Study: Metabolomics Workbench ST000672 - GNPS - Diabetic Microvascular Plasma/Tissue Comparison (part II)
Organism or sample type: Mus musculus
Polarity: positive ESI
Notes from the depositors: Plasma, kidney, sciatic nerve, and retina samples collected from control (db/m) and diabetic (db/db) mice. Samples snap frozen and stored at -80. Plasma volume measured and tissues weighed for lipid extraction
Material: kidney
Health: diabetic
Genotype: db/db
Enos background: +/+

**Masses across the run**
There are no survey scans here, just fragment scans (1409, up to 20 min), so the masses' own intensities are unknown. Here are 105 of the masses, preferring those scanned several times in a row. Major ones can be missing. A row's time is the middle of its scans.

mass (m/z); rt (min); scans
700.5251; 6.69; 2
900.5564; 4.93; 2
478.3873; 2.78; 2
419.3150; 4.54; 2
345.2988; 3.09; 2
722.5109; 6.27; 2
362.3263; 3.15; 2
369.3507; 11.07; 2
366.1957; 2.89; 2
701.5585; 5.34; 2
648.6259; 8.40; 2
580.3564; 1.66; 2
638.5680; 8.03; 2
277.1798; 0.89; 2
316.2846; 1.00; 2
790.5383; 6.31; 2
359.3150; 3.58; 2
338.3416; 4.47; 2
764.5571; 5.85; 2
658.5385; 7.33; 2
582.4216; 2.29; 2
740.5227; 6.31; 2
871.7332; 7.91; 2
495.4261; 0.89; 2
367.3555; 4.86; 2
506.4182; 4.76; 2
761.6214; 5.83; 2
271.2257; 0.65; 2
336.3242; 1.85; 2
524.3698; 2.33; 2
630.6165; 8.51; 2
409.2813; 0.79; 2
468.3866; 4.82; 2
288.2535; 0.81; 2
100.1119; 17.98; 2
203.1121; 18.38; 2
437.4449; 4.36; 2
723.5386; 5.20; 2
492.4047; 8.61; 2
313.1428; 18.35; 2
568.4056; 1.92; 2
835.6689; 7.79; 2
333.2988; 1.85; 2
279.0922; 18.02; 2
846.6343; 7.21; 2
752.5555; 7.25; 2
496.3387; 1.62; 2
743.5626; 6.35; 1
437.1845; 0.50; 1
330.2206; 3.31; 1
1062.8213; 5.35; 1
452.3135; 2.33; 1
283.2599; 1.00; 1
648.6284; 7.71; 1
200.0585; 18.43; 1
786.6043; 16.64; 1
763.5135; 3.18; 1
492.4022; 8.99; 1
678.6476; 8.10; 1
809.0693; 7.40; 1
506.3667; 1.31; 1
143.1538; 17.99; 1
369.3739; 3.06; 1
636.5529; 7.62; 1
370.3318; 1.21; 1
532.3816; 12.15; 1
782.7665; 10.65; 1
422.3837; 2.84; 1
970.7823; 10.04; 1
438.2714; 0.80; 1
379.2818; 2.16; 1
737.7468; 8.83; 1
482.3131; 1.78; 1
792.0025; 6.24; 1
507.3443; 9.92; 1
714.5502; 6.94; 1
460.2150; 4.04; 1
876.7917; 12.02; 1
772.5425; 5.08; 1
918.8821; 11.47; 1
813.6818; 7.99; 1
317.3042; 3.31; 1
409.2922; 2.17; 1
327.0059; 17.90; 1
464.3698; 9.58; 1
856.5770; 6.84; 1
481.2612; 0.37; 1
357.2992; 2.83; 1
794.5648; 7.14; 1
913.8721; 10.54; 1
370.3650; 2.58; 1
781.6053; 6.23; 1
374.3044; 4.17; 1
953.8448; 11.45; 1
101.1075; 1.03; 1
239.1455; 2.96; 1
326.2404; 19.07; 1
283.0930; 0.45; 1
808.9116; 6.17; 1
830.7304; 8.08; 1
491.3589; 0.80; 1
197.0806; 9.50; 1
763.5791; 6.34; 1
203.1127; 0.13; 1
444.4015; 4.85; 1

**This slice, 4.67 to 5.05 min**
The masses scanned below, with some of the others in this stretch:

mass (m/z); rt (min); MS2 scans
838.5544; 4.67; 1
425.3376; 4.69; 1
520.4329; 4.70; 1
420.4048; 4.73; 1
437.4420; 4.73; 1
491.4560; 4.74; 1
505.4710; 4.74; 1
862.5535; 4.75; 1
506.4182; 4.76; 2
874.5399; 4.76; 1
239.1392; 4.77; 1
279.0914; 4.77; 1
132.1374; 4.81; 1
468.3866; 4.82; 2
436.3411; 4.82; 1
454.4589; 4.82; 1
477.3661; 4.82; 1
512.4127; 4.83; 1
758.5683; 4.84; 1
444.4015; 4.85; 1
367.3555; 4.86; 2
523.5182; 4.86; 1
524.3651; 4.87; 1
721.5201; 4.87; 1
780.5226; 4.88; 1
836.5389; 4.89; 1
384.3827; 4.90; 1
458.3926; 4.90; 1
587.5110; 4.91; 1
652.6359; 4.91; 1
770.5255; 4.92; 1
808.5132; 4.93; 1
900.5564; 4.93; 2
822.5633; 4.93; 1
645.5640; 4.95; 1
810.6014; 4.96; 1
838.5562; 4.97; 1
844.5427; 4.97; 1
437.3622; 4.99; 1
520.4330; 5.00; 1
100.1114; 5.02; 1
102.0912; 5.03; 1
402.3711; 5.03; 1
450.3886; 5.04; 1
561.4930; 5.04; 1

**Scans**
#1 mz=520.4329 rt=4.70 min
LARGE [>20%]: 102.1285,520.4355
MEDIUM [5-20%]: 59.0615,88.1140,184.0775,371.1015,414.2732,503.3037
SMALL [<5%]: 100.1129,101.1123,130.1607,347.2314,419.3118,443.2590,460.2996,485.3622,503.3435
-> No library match. No formula scored well. Low-mass fragments fit 102.1285 C6H16N+, 100.1129 C6H14N+.

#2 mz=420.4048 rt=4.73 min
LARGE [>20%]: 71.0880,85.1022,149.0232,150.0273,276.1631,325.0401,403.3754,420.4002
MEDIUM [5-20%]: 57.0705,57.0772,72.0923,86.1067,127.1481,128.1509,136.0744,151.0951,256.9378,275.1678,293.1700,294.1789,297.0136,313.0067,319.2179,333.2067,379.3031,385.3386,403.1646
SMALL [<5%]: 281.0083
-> Likely formula C24H50O4 ([M+NH4]+, ion C24H54NO4+).

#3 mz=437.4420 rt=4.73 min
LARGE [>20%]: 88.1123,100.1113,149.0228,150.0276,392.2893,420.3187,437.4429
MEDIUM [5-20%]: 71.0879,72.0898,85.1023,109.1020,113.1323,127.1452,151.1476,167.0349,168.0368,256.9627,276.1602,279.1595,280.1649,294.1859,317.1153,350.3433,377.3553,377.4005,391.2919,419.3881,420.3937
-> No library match. No formula scored well. Low-mass fragments fit 151.1476 C11H19+, 113.1323 C8H17+, 109.1020 C8H13+, 100.1113 C6H14N+, 88.1123 C5H14N+.

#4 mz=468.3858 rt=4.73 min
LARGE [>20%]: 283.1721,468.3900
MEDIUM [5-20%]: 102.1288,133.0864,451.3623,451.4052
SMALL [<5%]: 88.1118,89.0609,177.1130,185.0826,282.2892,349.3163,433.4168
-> The ion is C24H54NO7+. A better scan would help confirm this.

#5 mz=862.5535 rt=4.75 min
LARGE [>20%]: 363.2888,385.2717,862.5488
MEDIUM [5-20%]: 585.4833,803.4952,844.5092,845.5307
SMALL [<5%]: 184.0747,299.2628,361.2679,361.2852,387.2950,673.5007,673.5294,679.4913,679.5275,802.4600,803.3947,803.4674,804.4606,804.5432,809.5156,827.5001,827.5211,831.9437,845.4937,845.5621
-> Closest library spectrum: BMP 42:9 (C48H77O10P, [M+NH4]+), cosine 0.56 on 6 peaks; too weak to name it. No formula scored well. Mass differences fit NH3 to 845.5307.

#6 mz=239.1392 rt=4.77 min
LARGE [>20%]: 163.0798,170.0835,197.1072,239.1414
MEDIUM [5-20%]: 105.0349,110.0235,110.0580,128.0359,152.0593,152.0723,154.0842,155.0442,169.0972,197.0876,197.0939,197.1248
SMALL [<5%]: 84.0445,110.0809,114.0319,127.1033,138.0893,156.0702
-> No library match. No formula scored well. Mass differences fit C3H6 to 197.0939. Low-mass fragments fit 110.0235 C5H4NO2+.

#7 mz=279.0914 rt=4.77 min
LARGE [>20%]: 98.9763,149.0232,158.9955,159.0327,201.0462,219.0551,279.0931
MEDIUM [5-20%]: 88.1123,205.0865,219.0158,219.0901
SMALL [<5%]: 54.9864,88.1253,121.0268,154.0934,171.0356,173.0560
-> Reads as metal adduct ion. (p = 0.56)

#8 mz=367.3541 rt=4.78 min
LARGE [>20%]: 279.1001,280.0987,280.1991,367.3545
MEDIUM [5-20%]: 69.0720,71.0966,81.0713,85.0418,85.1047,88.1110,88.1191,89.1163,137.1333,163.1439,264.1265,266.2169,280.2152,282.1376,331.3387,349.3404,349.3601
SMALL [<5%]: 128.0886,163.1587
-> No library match. No formula scored well. Low-mass fragments fit 163.1439 C7H19N2O2+, 137.1333 C10H17+, 88.1110 C5H14N+.

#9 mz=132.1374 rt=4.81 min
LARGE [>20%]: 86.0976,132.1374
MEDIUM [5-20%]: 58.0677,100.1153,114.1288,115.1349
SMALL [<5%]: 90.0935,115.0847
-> The ion is C7H18NO+. A better scan would help confirm this.

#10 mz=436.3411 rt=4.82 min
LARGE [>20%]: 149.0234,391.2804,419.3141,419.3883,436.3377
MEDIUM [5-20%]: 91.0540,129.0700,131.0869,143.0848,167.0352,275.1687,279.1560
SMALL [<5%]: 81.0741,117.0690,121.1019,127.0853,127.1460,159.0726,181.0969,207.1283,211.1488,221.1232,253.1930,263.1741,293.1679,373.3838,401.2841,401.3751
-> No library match. No formula scored well. Mass differences fit NH3 to 419.3141. Low-mass fragments fit 143.0848 C11H11+, 129.0700 C10H9+, 121.1019 C9H13+, 91.0540 C7H7+. Commonly read as 91.0540 (benzyl or tropylium), though other structures fit.

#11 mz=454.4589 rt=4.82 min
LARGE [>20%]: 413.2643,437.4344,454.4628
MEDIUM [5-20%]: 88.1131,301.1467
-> Best ion formula, uncertain: C29H60NO2+. Some main peaks are unassigned, so the spectrum may be mixed.

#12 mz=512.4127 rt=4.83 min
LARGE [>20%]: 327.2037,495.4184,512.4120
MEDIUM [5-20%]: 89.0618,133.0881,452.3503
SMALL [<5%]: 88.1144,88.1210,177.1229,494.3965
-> Best ion formula, uncertain: C26H58NO8+.

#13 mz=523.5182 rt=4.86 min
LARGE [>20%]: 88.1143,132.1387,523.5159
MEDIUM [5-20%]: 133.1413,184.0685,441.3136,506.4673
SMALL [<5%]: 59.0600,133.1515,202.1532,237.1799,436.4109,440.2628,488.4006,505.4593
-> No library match. No formula scored well. Low-mass fragments fit 132.1387 C7H18NO+, 59.0600 C2H7N2+.

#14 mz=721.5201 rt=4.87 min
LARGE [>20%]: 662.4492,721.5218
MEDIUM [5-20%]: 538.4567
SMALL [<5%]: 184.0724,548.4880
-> Likely formula C39H75N2O6P ([M+Na]+, ion C39H75N2NaO6P+). (p = 0.97). Class: Sphingolipids.
Fragment ions: 721.5218 C39H75N2NaO6P+ precursor; 662.4492 C36H66NNaO6P+

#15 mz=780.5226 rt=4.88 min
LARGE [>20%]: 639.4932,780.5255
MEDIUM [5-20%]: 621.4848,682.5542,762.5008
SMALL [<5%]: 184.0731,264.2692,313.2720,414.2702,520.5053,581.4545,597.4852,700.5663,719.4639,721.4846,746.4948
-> Likely formula C40H77NO11S ([M+H]+, ion C40H78NO11S+). A better scan would help confirm this. (p = 0.84).
Fragment ions: 780.5255 C40H78NO11S+ precursor; 597.4852 C39H65O4+; 581.4545 C38H61O4+; 313.2720 C19H37O3+; 264.2692 C18H34N+

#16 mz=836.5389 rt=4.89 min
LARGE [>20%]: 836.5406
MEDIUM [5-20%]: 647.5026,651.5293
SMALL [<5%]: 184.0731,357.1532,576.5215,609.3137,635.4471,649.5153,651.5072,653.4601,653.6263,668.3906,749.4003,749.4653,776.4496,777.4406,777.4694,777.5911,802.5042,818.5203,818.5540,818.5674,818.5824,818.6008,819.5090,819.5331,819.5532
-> Likely formula C46H78NO10P ([M+H]+, ion C46H79NO10P+). (p = 0.76).
Fragment ions: 836.5406 C46H79NO10P+ precursor; 802.5042 C45H73NO9P+; 777.4694 C43H70O10P+; 668.3906 C35H59NO9P+; 635.4471 C37H64O6P+; 576.5215 C33H70NO6+; 184.0731 C5H15NO4P+

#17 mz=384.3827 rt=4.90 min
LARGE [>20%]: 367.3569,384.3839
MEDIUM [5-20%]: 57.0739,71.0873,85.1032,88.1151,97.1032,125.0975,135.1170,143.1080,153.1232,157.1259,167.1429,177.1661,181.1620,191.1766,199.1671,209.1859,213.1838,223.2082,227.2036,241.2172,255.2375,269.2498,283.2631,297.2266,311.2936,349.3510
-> Best ion formula, uncertain: C24H50NO2+. A better scan would help confirm this. (p = 0.86).
Fragment ions: 384.3839 C24H50NO2+ precursor; 367.3569 C24H47O2+; 311.2936 C20H39O2+; 283.2631 C18H35O2+; 241.2172 C15H29O2+; 213.1838 C13H25O2+; 167.1429 C11H19O+; 135.1170 C10H15+

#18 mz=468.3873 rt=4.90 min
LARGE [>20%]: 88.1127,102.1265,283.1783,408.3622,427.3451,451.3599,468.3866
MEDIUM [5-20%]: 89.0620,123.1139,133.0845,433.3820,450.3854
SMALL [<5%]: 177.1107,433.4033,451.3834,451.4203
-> The ion is C24H54NO7+. A better scan would help confirm this.

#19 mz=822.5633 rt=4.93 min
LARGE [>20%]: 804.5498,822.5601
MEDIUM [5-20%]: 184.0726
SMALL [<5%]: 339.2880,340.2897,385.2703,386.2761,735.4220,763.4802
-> Probably PC 38:6;O, C46H80NO9P, as [M+H]+. (p = 0.82).
Fragment ions: 822.5601 C46H81NO9P+ precursor; 804.5498 C46H79NO8P+; 339.2880 C21H39O3+; 184.0726 C5H15NO4P+

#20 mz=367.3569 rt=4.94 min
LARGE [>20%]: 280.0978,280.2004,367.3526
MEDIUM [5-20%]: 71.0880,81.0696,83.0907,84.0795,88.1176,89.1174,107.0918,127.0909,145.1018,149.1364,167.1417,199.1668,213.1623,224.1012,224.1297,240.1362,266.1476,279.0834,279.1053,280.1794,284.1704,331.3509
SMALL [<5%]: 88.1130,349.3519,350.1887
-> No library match. No formula scored well. Low-mass fragments fit 145.1018 C11H13+, 81.0696 C6H9+.

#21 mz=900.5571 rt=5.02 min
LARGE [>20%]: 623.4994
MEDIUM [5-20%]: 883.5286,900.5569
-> Likely formula C47H79O13P ([M+NH4]+, ion C47H83NO13P+). (p = 0.90). Class: Glycerophospholipids.
Fragment ions: 900.5569 C47H83NO13P+ precursor; 883.5286 C47H80O13P+

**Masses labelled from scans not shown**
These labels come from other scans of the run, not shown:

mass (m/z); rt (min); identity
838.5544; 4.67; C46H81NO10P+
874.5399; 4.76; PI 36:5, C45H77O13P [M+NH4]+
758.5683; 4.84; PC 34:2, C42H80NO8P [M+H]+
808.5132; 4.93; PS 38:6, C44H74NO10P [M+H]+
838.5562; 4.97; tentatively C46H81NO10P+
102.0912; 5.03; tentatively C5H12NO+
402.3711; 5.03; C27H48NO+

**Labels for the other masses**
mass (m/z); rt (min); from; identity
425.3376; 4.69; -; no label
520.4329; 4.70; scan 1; no label
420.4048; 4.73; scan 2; probably C24H50O4 [M+NH4]+
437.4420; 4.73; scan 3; no label
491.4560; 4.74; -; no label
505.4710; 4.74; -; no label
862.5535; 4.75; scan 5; no label
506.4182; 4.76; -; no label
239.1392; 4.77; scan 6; no label
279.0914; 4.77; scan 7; probably a metal adduct ion
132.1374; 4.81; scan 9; probably C7H18NO+
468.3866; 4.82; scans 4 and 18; probably C24H54NO7+
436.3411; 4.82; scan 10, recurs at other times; no label (perhaps background, or a peak's tail)
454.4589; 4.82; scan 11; tentatively C29H60NO2+ (the spectrum may be mixed)
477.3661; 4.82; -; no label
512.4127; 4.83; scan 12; tentatively C26H58NO8+
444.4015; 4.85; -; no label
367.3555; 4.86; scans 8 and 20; no label
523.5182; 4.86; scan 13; no label
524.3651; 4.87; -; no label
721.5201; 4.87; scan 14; probably C39H75N2O6P [M+Na]+
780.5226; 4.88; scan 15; probably C40H77NO11S [M+H]+
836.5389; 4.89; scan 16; probably C46H78NO10P [M+H]+
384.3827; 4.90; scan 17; tentatively C24H50NO2+
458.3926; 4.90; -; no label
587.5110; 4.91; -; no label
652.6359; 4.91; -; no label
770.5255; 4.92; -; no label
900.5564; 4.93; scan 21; probably C47H79O13P [M+NH4]+
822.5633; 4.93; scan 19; likely PC 38:6;O, C46H80NO9P [M+H]+
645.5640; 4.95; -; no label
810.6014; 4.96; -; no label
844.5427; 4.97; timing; probably [M+Na]+ of the molecule that gives 822.5633 (likely PC 38:6;O)
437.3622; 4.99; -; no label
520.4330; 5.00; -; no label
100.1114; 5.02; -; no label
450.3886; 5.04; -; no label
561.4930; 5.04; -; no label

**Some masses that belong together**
- At 4.93 min, 2 masses probably come from one molecule, likely PC 38:6;O (C46H80NO9P): 822.5633 [M+H]+ and 844.5427 [M+Na]+.